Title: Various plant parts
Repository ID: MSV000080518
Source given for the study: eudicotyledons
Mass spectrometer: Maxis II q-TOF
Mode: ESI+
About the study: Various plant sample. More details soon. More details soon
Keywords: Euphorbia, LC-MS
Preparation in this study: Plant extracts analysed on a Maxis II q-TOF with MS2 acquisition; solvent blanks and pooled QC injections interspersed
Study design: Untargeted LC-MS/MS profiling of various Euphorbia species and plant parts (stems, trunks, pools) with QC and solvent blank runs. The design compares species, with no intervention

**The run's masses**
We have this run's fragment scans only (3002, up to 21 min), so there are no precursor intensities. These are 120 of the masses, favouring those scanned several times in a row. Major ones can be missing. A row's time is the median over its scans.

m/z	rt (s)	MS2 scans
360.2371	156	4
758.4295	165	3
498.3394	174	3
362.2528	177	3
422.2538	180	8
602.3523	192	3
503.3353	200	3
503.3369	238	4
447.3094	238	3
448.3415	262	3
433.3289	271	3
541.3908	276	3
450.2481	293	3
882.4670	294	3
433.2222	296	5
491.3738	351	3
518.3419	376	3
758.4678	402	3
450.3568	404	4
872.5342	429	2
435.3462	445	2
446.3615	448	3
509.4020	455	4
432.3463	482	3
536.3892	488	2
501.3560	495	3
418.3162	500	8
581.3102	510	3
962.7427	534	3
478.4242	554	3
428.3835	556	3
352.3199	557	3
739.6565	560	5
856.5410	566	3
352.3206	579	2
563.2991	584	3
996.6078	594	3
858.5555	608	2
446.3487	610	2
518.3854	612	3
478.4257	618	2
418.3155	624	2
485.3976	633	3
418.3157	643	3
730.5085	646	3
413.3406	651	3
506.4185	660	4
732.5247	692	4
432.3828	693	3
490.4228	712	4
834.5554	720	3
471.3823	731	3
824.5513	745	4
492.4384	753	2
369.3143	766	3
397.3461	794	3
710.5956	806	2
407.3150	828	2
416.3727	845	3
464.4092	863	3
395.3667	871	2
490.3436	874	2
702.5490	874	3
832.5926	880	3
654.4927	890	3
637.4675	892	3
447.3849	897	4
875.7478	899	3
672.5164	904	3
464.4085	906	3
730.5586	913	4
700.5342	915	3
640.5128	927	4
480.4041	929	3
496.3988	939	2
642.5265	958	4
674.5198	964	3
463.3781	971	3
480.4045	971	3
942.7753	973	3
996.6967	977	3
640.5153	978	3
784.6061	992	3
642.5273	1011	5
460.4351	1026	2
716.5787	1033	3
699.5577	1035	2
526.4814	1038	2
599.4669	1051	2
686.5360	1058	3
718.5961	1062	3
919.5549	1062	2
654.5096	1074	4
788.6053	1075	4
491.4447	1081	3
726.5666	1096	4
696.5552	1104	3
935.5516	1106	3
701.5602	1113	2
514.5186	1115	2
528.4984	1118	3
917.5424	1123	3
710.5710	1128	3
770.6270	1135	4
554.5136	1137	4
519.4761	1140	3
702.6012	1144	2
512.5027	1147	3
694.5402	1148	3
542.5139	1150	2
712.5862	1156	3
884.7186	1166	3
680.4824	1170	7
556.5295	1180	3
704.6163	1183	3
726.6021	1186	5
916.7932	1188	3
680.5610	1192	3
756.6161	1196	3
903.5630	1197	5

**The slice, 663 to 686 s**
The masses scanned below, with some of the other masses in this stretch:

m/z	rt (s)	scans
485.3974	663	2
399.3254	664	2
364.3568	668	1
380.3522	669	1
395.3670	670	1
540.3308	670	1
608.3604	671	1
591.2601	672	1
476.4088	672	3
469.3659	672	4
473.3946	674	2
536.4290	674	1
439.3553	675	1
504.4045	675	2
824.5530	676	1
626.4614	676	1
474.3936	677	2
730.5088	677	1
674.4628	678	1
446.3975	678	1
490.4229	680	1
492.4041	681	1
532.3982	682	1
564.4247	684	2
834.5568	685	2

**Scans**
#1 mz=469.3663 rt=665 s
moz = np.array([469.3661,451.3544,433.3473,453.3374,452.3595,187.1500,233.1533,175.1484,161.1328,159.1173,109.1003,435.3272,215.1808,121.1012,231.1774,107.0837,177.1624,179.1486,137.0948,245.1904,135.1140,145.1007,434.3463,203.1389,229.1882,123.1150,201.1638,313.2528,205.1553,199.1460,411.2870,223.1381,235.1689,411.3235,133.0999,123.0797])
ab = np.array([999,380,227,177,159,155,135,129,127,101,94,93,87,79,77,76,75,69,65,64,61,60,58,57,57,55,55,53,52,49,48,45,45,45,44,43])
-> Tentative composition C31H49O3+.
Assigned peaks:
469.3661: C31H49O3+ precursor
453.3374: C30H45O3+
451.3544: C31H47O2+
435.3272: C30H43O2+
433.3473: C31H45O+
411.3235: C28H43O2+
411.2870: C27H39O3+
313.2528: C22H33O+
245.1904: C17H25O+
235.1689: C15H23O2+
233.1533: C15H21O2+
215.1808: C16H23+
201.1638: C15H21+
199.1460: C15H19+
177.1624: C13H21+
145.1007: C11H13+
137.0948: C9H13O+
123.0797: C8H11O+
109.1003: C8H13+
107.0837: C8H11+

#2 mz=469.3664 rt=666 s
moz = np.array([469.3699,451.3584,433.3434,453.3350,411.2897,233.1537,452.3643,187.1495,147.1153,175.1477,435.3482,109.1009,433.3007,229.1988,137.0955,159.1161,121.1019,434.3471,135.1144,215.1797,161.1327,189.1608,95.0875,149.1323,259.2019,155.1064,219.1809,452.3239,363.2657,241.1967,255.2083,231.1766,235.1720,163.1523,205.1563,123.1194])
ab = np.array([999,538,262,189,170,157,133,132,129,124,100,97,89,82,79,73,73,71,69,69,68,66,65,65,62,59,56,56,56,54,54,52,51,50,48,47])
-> Tentative composition C31H49O3+. This scan alone may not settle the call.
Assigned peaks:
469.3699: C31H49O3+ precursor
453.3350: C30H45O3+
451.3584: C31H47O2+
433.3434: C31H45O+
411.2897: C27H39O3+
255.2083: C19H27+
241.1967: C18H25+
233.1537: C15H21O2+
231.1766: C16H23O+
215.1797: C16H23+
205.1563: C14H21O+
187.1495: C14H19+
155.1064: C9H15O2+
137.0955: C9H13O+
109.1009: C8H13+

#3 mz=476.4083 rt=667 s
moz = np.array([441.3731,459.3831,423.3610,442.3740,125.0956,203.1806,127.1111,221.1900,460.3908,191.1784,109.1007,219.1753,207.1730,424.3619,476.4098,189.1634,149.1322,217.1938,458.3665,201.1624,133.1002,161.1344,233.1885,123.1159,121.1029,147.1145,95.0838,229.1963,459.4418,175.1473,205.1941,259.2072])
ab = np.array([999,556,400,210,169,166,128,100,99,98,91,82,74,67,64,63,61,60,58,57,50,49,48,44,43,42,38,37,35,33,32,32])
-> C30H54NO3+; most likely C30H50O3 as [M+NH4]+. No structure assigned.
Assigned peaks:
476.4098: C30H54NO3+ precursor
459.3831: C30H51O3+
441.3731: C30H49O2+
423.3610: C30H47O+
233.1885: C16H25O+
221.1900: C15H25O+
219.1753: C15H23O+
217.1938: C16H25+
207.1730: C14H23O+
203.1806: C15H23+
201.1624: C15H21+
191.1784: C14H23+
189.1634: C14H21+
127.1111: C8H15O+
125.0956: C8H13O+
109.1007: C8H13+

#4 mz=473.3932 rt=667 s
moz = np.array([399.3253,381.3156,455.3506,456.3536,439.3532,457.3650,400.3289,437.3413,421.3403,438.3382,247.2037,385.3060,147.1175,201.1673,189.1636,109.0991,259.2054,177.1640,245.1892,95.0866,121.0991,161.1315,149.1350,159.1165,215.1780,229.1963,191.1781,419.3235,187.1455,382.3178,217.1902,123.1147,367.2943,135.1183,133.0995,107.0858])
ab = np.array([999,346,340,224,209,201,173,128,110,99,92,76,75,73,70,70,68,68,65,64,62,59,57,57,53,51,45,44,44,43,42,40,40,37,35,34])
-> C31H53O3+; most likely C31H52O3 as [M+H]+. No structure assigned. This scan alone may not settle the call.
Assigned peaks:
457.3650: C30H49O3+
439.3532: C30H47O2+
399.3253: C27H43O2+
385.3060: C26H41O2+
259.2054: C18H27O+
247.2037: C17H27O+
245.1892: C17H25O+
229.1963: C17H25+
215.1780: C16H23+
191.1781: C14H23+
189.1636: C14H21+
177.1640: C13H21+
109.0991: C8H13+
95.0866: C7H11+

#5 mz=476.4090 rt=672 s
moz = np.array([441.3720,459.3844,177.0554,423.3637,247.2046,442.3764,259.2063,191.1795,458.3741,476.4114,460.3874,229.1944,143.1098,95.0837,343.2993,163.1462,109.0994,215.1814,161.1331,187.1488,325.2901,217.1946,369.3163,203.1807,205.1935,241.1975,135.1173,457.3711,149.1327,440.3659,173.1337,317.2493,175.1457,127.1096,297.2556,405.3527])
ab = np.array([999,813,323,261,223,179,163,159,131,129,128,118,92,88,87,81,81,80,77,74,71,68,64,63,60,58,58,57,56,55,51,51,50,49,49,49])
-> C30H54NO3+; most likely C30H50O3 as [M+NH4]+. No structure assigned.
Assigned peaks:
476.4114: C30H54NO3+ precursor
459.3844: C30H51O3+
441.3720: C30H49O2+
423.3637: C30H47O+
405.3527: C30H45+
343.2993: C24H39O+
317.2493: C21H33O2+
259.2063: C18H27O+
247.2046: C17H27O+
229.1944: C17H25+
217.1946: C16H25+
215.1814: C16H23+
205.1935: C15H25+
203.1807: C15H23+
191.1795: C14H23+
187.1488: C14H19+
177.0554: C10H9O3+
173.1337: C13H17+
127.1096: C8H15O+
109.0994: C8H13+
95.0837: C7H11+

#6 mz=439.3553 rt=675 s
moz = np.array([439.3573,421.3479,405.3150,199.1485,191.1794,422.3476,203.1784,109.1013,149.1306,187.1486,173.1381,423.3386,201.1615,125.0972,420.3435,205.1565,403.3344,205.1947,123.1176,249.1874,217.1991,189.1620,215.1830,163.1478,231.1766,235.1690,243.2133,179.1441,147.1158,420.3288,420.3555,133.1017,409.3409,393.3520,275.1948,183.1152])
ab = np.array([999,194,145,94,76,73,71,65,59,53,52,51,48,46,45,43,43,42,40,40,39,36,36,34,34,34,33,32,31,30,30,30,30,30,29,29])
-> The ion is C30H47O2+.
Assigned peaks:
439.3573: C30H47O2+ precursor
421.3479: C30H45O+
409.3409: C29H45O+
405.3150: C29H41O+
403.3344: C30H43+
393.3520: C29H45+
249.1874: C16H25O2+
235.1690: C15H23O2+
231.1766: C16H23O+
205.1947: C15H25+
205.1565: C14H21O+
203.1784: C15H23+
201.1615: C15H21+
199.1485: C15H19+
191.1794: C14H23+
189.1620: C14H21+
187.1486: C14H19+
183.1152: C14H15+
179.1441: C12H19O+
125.0972: C8H13O+
109.1013: C8H13+

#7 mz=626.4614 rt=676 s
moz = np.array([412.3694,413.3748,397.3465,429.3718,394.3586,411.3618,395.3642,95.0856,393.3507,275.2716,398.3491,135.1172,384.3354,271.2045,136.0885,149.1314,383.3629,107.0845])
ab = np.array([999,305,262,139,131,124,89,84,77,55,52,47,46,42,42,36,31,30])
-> C35H64NO8+; most likely C35H60O8 as [M+NH4]+. No structure assigned.
Assigned peaks:
429.3718: C29H49O2+
275.2716: C20H35+
271.2045: C19H27O+
95.0856: C7H11+

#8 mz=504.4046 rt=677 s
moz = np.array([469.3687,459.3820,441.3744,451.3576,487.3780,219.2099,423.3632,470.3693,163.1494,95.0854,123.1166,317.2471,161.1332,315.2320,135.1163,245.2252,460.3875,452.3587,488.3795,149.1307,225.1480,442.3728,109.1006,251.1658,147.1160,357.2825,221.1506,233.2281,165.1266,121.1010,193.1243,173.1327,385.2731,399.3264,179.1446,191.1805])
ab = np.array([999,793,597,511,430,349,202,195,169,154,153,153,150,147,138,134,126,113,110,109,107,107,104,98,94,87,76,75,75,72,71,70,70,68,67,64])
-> The ion is C31H54NO4+.
Assigned peaks:
487.3780: C31H51O4+
469.3687: C31H49O3+
459.3820: C30H51O3+
451.3576: C31H47O2+
441.3744: C30H49O2+
423.3632: C30H47O+
399.3264: C27H43O2+
317.2471: C21H33O2+
315.2320: C21H31O2+
245.2252: C18H29+
233.2281: C17H29+
225.1480: C13H21O3+
221.1506: C14H21O2+
219.2099: C16H27+
191.1805: C14H23+
179.1446: C12H19O+
173.1327: C13H17+
165.1266: C11H17O+
109.1006: C8H13+
95.0854: C7H11+

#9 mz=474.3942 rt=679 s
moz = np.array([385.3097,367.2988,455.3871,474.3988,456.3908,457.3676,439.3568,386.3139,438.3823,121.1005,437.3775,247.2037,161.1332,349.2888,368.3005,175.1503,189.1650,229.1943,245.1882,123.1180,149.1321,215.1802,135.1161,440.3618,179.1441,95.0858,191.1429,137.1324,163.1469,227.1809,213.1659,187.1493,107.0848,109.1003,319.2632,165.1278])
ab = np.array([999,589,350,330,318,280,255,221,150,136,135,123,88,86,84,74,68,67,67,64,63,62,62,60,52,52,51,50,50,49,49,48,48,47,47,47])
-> The ion is C30H52NO3+. This scan alone may not settle the call.
Assigned peaks:
474.3988: C30H52NO3+ precursor
457.3676: C30H49O3+
439.3568: C30H47O2+
385.3097: C26H41O2+
319.2632: C21H35O2+
247.2037: C17H27O+
245.1882: C17H25O+
229.1943: C17H25+
227.1809: C17H23+
215.1802: C16H23+
213.1659: C16H21+
191.1429: C13H19O+
189.1650: C14H21+
187.1493: C14H19+
179.1441: C12H19O+
165.1278: C11H17O+
137.1324: C10H17+
109.1003: C8H13+
107.0848: C8H11+
95.0858: C7H11+

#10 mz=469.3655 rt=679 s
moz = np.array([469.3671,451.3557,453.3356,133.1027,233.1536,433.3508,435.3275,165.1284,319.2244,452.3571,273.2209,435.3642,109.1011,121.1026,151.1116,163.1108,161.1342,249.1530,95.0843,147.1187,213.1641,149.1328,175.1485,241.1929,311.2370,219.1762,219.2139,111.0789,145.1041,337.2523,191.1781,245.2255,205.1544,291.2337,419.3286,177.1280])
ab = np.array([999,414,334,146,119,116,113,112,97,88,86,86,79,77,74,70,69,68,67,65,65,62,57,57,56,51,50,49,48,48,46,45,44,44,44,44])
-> Tentative composition C31H49O3+.
Assigned peaks:
469.3671: C31H49O3+ precursor
453.3356: C30H45O3+
451.3557: C31H47O2+
435.3275: C30H43O2+
419.3286: C30H43O+
337.2523: C24H33O+
319.2244: C20H31O3+
311.2370: C22H31O+
291.2337: C19H31O2+
273.2209: C19H29O+
245.2255: C18H29+
241.1929: C18H25+
233.1536: C15H21O2+
219.1762: C15H23O+
213.1641: C16H21+
191.1781: C14H23+
177.1280: C12H17O+
165.1284: C11H17O+
163.1108: C11H15O+
151.1116: C10H15O+
111.0789: C7H11O+
109.1011: C8H13+
95.0843: C7H11+

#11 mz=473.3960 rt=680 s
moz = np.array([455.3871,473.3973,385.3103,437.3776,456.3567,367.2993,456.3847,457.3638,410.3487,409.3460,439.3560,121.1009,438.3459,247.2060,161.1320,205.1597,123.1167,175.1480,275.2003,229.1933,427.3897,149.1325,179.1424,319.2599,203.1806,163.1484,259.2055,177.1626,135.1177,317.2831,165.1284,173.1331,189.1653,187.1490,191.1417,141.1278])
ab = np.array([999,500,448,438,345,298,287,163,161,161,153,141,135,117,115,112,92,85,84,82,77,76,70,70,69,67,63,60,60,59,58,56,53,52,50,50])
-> Tentative composition C31H53O3+.
Assigned peaks:
473.3973: C31H53O3+ precursor
457.3638: C30H49O3+
455.3871: C31H51O2+
439.3560: C30H47O2+
437.3776: C31H49O+
427.3897: C30H51O+
409.3460: C29H45O+
385.3103: C26H41O2+
319.2599: C21H35O2+
317.2831: C22H37O+
275.2003: C18H27O2+
259.2055: C18H27O+
247.2060: C17H27O+
229.1933: C17H25+
205.1597: C14H21O+
203.1806: C15H23+
191.1417: C13H19O+
189.1653: C14H21+
187.1490: C14H19+
179.1424: C12H19O+
177.1626: C13H21+
173.1331: C13H17+
165.1284: C11H17O+
141.1278: C9H17O+

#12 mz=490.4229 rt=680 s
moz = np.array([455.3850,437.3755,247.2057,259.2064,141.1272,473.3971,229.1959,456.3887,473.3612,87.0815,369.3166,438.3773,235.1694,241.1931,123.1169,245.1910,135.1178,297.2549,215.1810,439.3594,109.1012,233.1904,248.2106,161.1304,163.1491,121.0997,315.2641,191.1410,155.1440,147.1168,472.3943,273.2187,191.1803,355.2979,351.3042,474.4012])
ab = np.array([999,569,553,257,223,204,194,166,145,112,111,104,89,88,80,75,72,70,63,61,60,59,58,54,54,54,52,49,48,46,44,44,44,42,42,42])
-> Tentative composition C31H56NO3+.
Assigned peaks:
473.3971: C31H53O3+
455.3850: C31H51O2+
437.3755: C31H49O+
315.2641: C22H35O+
273.2187: C19H29O+
259.2064: C18H27O+
247.2057: C17H27O+
245.1910: C17H25O+
241.1931: C18H25+
235.1694: C15H23O2+
233.1904: C16H25O+
229.1959: C17H25+
215.1810: C16H23+
191.1803: C14H23+
191.1410: C13H19O+
155.1440: C10H19O+
141.1272: C9H17O+
109.1012: C8H13+
87.0815: C5H11O+

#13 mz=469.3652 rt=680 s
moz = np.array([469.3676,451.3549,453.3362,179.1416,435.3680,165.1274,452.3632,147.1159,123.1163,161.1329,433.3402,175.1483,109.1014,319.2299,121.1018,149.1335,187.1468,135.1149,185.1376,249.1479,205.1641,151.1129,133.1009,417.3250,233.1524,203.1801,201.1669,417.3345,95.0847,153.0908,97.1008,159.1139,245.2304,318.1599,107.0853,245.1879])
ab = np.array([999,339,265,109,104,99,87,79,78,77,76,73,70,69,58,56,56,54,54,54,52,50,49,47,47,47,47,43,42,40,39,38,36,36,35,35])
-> Tentative composition C31H49O3+.
Candidates for C31H48O3 [M+H]+, with the chance of each:
COC(=O)C(C)=CCCC(C)C1CCC2(C)C3=CCC4C(C)(C)C(=O)CCC4(C)C3CCC12C 0.13
none of these 0.87
Assigned peaks:
469.3676: C31H49O3+ precursor
453.3362: C30H45O3+
451.3549: C31H47O2+
417.3345: C27H45O3+
319.2299: C20H31O3+
249.1479: C15H21O3+
245.1879: C17H25O+
233.1524: C15H21O2+
203.1801: C15H23+
187.1468: C14H19+
179.1416: C12H19O+
165.1274: C11H17O+
153.0908: C9H13O2+
151.1129: C10H15O+
109.1014: C8H13+
107.0853: C8H11+
97.1008: C7H13+
95.0847: C7H11+

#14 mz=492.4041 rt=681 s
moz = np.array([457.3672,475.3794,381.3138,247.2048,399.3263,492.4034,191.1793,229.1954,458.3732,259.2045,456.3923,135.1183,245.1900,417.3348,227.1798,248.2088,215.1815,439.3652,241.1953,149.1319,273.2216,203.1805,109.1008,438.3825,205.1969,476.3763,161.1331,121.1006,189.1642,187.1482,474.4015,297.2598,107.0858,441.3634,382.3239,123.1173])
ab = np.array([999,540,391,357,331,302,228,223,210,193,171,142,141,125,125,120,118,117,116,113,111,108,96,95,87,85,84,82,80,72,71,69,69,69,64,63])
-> C30H54NO4+; most likely C30H50O4 as [M+NH4]+. No structure assigned.
Assigned peaks:
492.4034: C30H54NO4+ precursor
476.3763: C29H50NO4+
475.3794: C30H51O4+
457.3672: C30H49O3+
417.3348: C27H45O3+
399.3263: C27H43O2+
381.3138: C27H41O+
273.2216: C19H29O+
259.2045: C18H27O+
247.2048: C17H27O+
245.1900: C17H25O+
241.1953: C18H25+
229.1954: C17H25+
227.1798: C17H23+
215.1815: C16H23+
205.1969: C15H25+
203.1805: C15H23+
191.1793: C14H23+
189.1642: C14H21+
187.1482: C14H19+
109.1008: C8H13+
107.0858: C8H11+

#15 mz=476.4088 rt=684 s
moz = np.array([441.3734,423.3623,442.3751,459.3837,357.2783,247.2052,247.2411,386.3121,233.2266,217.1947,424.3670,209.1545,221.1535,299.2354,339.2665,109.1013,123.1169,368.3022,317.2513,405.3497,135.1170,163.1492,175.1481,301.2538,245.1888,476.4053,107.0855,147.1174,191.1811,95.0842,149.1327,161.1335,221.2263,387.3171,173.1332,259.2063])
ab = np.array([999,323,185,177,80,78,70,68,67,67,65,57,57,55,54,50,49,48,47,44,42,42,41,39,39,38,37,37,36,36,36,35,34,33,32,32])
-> C30H54NO3+; most likely C30H50O3 as [M+NH4]+. No structure assigned.
Assigned peaks:
476.4053: C30H54NO3+ precursor
459.3837: C30H51O3+
441.3734: C30H49O2+
423.3623: C30H47O+
405.3497: C30H45+
247.2411: C18H31+
247.2052: C17H27O+
233.2266: C17H29+
221.1535: C14H21O2+
217.1947: C16H25+
209.1545: C13H21O2+
109.1013: C8H13+

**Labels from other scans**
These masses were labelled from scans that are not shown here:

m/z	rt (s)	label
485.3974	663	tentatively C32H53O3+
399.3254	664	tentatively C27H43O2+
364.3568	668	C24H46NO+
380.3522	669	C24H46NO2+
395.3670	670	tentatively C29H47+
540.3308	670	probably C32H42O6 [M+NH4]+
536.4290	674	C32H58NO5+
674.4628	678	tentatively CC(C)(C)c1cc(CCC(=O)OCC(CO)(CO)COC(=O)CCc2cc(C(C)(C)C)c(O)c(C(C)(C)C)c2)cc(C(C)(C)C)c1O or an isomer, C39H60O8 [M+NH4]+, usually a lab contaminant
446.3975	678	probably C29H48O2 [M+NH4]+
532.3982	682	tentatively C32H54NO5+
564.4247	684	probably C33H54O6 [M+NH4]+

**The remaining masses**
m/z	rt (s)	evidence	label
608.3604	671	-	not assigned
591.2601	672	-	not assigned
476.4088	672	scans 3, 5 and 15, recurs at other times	probably C30H50O3 [M+NH4]+ (perhaps background, or a peak's tail)
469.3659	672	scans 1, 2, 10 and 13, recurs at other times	tentatively C31H49O3+ (perhaps background, or a peak's tail)
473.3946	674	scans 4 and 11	probably C31H52O3 [M+H]+
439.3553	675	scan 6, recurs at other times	C30H47O2+ (perhaps background, or a peak's tail)
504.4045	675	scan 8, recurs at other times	C31H54NO4+ (perhaps background, or a peak's tail)
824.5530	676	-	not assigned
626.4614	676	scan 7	probably C35H60O8 [M+NH4]+
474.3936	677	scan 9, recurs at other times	probably C30H52NO3+ (perhaps background, or a peak's tail)
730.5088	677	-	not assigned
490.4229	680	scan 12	tentatively C31H56NO3+
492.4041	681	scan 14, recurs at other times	probably C30H50O4 [M+NH4]+ (perhaps background, or a peak's tail)
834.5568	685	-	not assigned